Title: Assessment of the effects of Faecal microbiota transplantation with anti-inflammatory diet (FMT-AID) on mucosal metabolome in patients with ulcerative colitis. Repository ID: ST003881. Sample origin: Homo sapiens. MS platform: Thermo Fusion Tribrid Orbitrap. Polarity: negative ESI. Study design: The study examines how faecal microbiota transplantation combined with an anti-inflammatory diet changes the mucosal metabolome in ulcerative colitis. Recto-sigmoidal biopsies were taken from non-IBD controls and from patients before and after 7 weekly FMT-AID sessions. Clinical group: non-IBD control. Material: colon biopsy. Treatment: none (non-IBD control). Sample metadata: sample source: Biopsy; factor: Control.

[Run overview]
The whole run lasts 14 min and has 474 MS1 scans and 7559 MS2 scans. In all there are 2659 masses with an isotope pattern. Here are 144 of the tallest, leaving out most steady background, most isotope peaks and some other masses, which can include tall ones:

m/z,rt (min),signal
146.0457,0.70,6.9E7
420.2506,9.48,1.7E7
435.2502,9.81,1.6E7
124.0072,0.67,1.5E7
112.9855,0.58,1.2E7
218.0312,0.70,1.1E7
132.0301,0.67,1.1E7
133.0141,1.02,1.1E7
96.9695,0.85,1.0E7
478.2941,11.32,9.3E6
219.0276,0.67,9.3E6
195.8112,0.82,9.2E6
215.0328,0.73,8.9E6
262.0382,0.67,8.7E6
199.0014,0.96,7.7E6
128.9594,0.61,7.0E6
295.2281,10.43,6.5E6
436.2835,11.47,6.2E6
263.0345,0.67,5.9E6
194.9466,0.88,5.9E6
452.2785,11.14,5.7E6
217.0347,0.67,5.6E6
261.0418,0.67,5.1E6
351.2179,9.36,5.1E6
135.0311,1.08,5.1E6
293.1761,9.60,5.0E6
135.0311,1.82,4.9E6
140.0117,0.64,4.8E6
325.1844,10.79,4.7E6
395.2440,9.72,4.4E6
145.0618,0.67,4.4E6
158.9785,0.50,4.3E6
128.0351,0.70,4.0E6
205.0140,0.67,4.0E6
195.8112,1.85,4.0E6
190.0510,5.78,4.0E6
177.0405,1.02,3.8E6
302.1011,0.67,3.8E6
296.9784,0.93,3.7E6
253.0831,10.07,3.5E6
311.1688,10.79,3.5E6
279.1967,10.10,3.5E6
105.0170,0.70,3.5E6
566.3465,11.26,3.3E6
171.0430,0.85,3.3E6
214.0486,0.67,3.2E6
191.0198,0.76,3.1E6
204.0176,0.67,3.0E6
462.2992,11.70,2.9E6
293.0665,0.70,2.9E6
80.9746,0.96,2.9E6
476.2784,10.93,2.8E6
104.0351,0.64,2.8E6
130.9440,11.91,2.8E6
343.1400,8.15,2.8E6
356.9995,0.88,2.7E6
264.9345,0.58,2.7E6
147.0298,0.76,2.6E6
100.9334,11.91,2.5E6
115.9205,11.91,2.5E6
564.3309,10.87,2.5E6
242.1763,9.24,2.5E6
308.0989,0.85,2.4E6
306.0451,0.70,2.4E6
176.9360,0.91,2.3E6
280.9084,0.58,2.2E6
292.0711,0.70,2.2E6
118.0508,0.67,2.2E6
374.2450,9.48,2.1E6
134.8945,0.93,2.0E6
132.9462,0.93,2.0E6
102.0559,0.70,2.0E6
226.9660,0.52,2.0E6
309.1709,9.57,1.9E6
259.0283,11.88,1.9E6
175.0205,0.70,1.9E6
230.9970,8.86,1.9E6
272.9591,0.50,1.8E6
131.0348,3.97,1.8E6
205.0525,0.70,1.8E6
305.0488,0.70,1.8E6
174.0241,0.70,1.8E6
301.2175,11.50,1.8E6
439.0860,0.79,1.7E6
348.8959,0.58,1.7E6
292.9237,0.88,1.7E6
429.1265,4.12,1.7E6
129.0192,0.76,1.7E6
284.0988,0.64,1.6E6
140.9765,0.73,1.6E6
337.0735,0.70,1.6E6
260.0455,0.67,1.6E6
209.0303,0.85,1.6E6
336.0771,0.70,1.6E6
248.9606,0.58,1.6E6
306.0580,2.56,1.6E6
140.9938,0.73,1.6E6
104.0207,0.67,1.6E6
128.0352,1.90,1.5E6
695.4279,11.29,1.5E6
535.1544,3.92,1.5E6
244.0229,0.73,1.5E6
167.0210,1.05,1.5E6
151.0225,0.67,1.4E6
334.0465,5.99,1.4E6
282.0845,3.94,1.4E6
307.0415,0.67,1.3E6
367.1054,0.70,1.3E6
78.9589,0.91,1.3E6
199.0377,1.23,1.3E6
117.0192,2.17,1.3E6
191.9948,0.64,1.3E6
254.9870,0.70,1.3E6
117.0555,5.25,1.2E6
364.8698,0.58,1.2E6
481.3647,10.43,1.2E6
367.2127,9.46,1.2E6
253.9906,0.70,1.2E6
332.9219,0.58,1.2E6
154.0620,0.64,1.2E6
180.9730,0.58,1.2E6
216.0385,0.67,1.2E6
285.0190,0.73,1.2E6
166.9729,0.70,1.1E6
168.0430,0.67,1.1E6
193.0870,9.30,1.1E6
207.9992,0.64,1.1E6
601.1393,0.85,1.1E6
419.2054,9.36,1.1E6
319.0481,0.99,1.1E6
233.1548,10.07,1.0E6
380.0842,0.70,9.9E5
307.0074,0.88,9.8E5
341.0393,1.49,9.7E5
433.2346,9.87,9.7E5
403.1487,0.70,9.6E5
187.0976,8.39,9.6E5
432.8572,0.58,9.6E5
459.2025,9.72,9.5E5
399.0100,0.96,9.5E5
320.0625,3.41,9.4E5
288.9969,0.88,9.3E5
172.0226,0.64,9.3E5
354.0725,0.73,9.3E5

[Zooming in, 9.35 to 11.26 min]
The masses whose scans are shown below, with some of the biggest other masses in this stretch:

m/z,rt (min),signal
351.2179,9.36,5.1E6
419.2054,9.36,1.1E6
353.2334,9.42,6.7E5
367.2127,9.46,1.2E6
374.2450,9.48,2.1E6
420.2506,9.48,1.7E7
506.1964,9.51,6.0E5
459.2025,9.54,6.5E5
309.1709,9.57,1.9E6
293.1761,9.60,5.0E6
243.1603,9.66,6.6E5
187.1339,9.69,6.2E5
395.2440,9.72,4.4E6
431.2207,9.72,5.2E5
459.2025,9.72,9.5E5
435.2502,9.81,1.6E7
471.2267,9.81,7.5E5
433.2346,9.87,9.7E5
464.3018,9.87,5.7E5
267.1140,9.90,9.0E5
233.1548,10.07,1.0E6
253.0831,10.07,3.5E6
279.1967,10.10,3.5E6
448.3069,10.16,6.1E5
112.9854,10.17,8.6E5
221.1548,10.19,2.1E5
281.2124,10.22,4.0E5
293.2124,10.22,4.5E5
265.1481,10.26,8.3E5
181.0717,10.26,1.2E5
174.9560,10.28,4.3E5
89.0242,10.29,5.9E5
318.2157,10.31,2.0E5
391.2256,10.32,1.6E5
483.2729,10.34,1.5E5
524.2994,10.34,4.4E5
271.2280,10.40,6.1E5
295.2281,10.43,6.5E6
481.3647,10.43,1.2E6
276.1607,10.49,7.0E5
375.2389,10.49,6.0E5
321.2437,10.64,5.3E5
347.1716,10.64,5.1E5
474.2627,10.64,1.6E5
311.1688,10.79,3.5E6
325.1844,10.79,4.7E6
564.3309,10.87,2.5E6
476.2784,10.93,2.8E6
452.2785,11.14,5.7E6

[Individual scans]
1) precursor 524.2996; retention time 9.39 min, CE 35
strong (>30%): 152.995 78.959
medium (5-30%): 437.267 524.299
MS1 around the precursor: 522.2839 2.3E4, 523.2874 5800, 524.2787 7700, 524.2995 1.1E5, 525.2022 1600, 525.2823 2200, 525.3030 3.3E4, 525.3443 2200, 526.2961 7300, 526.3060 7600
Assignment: C24H48NO9P, seen as [M-H]-: LPS 18:0. Branching and the place of the chain on the backbone are not determined. (lysophosphatidylserine).
Peak formulas, by exact mass: 524.299 = C24H47NO9P- precursor | 437.267 = C21H42O7P- loss of C3H5NO2 | 152.995 = C3H6O5P- | 78.959 = O3P-

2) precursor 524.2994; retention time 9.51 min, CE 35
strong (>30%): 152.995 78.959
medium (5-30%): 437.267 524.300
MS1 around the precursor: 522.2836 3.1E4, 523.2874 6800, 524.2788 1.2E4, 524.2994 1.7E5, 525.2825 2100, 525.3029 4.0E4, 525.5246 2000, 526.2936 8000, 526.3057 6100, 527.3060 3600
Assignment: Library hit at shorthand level: LPS 18:0 | C24H48NO9P | [M-H]-. (lysophosphatidylserine).
Peak formulas, by exact mass: 524.300 = C24H47NO9P- precursor | 437.267 = C21H42O7P- loss of C3H5NO2 | 152.995 = C3H6O5P- | 78.959 = O3P-

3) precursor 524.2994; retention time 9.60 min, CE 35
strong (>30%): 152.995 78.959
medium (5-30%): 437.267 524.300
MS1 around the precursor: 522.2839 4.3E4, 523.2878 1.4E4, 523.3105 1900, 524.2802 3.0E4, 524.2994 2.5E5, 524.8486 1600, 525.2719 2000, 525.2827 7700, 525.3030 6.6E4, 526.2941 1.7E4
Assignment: Lipid LPS 18:0 (C24H48NO9P, [M-H]-), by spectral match. The spectrum gives chain length, not branching or attachment site. Class: lysophosphatidylserine.
Peak formulas, by exact mass: 524.300 = C24H47NO9P- precursor | 437.267 = C21H42O7P- loss of C3H5NO2 | 152.995 = C3H6O5P- | 78.959 = O3P-

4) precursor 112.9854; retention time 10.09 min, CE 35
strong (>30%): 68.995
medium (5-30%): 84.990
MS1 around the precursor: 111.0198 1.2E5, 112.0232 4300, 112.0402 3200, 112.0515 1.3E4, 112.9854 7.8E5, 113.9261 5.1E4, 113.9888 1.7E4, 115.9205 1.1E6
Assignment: Likely Trifluoroacetic acid, O=C(O)C(F)(F)F (C2HF3O2, [M-H]-). Confidence 0.81. Class: Carboxylic acids and derivatives.
Peak formulas, by exact mass: 84.990 = CF3O- loss of CO | 68.995 = CF3- loss of CO2
Candidates for C2HF3O2 [M-H]-, with the chance of each: Trifluoroacetic acid, O=C(O)C(F)(F)F: 0.81 | not listed: 0.19

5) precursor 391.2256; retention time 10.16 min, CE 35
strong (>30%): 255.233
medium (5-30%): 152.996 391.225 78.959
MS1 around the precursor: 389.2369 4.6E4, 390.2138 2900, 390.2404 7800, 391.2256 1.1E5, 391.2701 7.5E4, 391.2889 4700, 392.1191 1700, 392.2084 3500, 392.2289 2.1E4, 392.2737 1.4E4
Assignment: [M-H]- of C19H37O6P; a weak lead is CPA(16:0/0:0), CCCCCCCCCCCCCCCC(=O)OCC1COP(=O)(O)O1 or something close to it. Confidence 0.62. Class: Glycerophospholipids.
Peak formulas, by exact mass: 391.225 = C19H36O6P- precursor | 255.233 = C16H31O2- | 152.996 = C3H6O5P- | 78.959 = O3P-

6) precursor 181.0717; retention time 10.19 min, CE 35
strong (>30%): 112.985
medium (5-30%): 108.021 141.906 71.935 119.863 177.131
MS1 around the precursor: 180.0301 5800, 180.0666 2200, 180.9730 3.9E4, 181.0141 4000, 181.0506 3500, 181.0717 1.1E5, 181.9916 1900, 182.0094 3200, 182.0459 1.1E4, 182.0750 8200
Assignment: Tentative composition C6H13O6-. Some main peaks are unassigned, so the spectrum may be mixed.

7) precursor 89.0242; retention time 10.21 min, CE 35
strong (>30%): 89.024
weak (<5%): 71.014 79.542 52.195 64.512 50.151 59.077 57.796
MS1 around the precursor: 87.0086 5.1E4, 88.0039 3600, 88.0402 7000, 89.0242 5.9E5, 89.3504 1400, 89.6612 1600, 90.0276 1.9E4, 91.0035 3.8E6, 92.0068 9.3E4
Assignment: The ion is C3H5O3-. This scan alone may not settle the call.

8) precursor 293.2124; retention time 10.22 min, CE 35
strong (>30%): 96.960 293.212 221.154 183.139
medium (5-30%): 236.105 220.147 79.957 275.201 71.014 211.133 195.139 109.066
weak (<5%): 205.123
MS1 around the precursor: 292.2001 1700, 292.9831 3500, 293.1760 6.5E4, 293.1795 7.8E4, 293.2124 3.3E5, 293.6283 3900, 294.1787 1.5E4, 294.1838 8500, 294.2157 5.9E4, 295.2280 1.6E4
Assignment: Likely formula C18H30O3 ([M-H]-, ion C18H29O3-).

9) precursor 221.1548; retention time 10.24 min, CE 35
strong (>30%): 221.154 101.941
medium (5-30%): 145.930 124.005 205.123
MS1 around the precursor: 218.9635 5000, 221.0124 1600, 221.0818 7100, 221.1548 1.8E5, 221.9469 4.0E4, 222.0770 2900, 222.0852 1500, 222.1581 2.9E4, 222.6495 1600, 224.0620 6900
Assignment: Tentative composition C14H21O2-. This scan alone may not settle the call.

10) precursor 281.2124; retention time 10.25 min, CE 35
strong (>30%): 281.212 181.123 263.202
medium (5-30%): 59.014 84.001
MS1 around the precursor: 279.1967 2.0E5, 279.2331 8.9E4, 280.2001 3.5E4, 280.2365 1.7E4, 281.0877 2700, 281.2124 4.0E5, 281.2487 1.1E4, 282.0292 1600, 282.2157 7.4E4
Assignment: Tentatively the lipid FA 17:2;O (C17H30O3, [M-H]-). Confidence 0.50.
Peak formulas, by exact mass: 281.212 = C17H29O3- precursor | 263.202 = C17H27O2- loss of H2O | 181.123 = C11H17O2- | 59.014 = C2H3O2-

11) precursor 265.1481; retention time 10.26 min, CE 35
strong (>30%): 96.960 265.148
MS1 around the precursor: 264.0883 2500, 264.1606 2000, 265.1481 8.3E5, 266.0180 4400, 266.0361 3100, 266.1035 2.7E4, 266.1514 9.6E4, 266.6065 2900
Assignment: [M-H]- of C12H26O4S; probably Dodecyl sulfate, CCCCCCCCCCCCOS(=O)(=O)O or a near isomer. Confidence 0.71. Class: Organic sulfuric acids and derivatives.
Peak formulas, by exact mass: 265.148 = C12H25O4S- precursor | 96.960 = HO4S-

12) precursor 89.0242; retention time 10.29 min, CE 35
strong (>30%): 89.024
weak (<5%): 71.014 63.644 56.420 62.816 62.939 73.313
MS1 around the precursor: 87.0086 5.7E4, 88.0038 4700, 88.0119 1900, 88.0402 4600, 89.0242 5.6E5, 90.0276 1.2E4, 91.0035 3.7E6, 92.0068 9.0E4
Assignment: The ion is C3H5O3-. This scan alone may not settle the call.

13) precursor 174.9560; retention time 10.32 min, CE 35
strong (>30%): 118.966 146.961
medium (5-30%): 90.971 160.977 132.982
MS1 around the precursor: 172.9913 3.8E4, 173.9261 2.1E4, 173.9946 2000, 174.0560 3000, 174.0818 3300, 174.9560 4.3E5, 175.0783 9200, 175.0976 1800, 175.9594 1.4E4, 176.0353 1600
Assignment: Probably not a sample metabolite as such: calcium adduct ion, CaC3H3O6-. Confidence 0.89.

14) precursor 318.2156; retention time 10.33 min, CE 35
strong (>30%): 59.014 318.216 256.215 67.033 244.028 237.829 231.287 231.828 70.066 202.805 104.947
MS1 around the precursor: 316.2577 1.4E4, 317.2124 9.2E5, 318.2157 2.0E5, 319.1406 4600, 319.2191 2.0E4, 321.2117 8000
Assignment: Tentative composition C20H29O3-. What was isolated is the M+1 isotope of that ion.

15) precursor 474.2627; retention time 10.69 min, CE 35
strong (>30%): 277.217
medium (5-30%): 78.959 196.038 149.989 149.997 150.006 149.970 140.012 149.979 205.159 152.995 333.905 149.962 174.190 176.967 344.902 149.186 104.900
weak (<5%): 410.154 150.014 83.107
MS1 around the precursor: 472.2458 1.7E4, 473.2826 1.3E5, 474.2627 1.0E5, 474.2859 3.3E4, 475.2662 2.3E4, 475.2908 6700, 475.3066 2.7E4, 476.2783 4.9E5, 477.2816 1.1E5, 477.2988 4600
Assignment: [M-H]- of LPE 18:3, C23H42NO7P (rule-based lipid annotation). The chain is known only by its carbons and double bonds.
Peak formulas, by exact mass: 277.217 = C18H29O2- | 205.159 = C14H21O- | 196.038 = C5H11NO5P- | 152.995 = C3H6O5P- | 140.012 = C2H7NO4P- | 78.959 = O3P-

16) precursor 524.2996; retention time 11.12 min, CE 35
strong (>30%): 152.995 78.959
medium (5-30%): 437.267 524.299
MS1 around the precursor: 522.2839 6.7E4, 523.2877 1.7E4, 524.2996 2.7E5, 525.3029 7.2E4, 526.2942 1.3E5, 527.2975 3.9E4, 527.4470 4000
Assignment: [M-H]- of LPS 18:0, C24H48NO9P; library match, given at the level the spectrum supports. (lysophosphatidylserine).
Peak formulas, by exact mass: 524.299 = C24H47NO9P- precursor | 437.267 = C21H42O7P- loss of C3H5NO2 | 152.995 = C3H6O5P- | 78.959 = O3P-

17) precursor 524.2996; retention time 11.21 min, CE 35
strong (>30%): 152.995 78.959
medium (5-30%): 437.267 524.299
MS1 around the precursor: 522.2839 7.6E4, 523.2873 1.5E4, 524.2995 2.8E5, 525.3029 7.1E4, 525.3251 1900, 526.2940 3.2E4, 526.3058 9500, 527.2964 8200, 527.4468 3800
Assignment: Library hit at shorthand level: LPS 18:0 | C24H48NO9P | [M-H]-. Branching and the place of the chain on the backbone are not determined. Class: lysophosphatidylserine.
Peak formulas, by exact mass: 524.299 = C24H47NO9P- precursor | 437.267 = C21H42O7P- loss of C3H5NO2 | 152.995 = C3H6O5P- | 78.959 = O3P-

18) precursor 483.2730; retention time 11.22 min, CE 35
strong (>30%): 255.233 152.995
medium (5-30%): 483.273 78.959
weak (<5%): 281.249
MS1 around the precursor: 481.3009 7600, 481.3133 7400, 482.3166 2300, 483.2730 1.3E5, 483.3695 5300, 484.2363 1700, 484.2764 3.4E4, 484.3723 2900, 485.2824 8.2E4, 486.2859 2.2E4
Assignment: Level 3: LPG 16:0 | C22H45O9P | [M-H]-. Branching and the place of the chain on the backbone are not determined.
Peak formulas, by exact mass: 483.273 = C22H44O9P- precursor | 255.233 = C16H31O2- | 152.995 = C3H6O5P- | 78.959 = O3P-

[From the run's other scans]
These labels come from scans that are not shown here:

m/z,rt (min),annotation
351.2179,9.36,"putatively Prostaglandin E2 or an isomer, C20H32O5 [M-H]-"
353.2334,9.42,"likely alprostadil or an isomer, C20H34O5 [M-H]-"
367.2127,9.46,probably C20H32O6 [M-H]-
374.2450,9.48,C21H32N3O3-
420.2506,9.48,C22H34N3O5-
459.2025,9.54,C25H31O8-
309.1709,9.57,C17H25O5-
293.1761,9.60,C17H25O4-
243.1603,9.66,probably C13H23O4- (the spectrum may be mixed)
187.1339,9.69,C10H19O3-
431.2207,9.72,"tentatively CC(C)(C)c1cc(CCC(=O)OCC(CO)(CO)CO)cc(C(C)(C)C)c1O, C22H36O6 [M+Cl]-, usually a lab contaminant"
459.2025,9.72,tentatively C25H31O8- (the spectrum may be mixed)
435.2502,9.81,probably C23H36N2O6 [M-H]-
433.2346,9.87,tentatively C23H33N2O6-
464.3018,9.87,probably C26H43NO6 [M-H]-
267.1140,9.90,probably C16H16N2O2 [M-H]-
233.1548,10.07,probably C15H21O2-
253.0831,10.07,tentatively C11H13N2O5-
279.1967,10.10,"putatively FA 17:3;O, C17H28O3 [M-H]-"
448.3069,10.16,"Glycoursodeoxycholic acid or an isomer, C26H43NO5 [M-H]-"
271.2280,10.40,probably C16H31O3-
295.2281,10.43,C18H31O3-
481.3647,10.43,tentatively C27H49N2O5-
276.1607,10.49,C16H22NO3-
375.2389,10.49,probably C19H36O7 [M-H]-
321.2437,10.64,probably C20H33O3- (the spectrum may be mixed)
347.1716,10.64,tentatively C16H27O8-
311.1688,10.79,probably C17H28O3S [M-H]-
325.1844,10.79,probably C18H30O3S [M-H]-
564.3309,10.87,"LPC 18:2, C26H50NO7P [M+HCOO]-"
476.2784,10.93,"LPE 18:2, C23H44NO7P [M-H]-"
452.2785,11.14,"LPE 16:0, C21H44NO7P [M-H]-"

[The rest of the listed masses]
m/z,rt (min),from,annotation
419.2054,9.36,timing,probably [M-H+HCOONa]- of the molecule that gives 351.2179 (putatively Prostaglandin E2 or an isomer)
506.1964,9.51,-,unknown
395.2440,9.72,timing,"probably [M-H]- of the molecule that gives 431.2207 (C22H36O6), usually a lab contaminant"
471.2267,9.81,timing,probably [M+Cl]- of the molecule that gives 435.2502 (C23H36N2O6)
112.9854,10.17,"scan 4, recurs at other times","likely Trifluoroacetic acid, C2HF3O2 [M-H]-, usually a lab contaminant (perhaps background, or a peak's tail)"
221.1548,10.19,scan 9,tentatively C14H21O2-
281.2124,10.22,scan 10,"tentatively FA 17:2;O, C17H30O3 [M-H]-"
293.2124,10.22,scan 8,probably C18H30O3 [M-H]-
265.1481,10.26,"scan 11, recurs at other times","likely Dodecyl sulfate or an isomer, C12H26O4S [M-H]-, usually a lab contaminant (perhaps background, or a peak's tail)"
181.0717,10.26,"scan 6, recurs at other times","tentatively C6H13O6- (the spectrum may be mixed) (perhaps background, or a peak's tail)"
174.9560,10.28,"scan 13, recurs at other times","probably a calcium adduct ion (perhaps background, or a peak's tail)"
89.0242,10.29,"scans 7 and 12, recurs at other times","probably C3H5O3- (perhaps background, or a peak's tail)"
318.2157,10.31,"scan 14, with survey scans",probably an isotope peak of 317.2123
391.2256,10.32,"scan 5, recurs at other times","tentatively CPA(16:0/0:0) or an isomer, C19H37O6P [M-H]- (perhaps background, or a peak's tail)"
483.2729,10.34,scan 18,"LPG 16:0, C22H45O9P [M-H]-"
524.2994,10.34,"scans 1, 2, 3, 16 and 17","putatively LPS 18:0, C24H48NO9P [M-H]-"
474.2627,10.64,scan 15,"LPE 18:3, C23H42NO7P [M-H]-"

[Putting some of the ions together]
- At 9.36 min, 2 masses probably come from one molecule, putatively Prostaglandin E2 or an isomer (C20H32O5): 351.2179 [M-H]- and 419.2054 [M-H+HCOONa]-.
- At 9.72 min, 2 masses probably come from one molecule, tentatively CC(C)(C)c1cc(CCC(=O)OCC(CO)(CO)CO)cc(C(C)(C)C)c1O (C22H36O6), usually a lab contaminant: 431.2207 [M+Cl]- and 395.2440 [M-H]-.
- At 9.81 min, 2 masses probably come from one molecule, C23H36N2O6: 435.2502 [M-H]- and 471.2267 [M+Cl]-.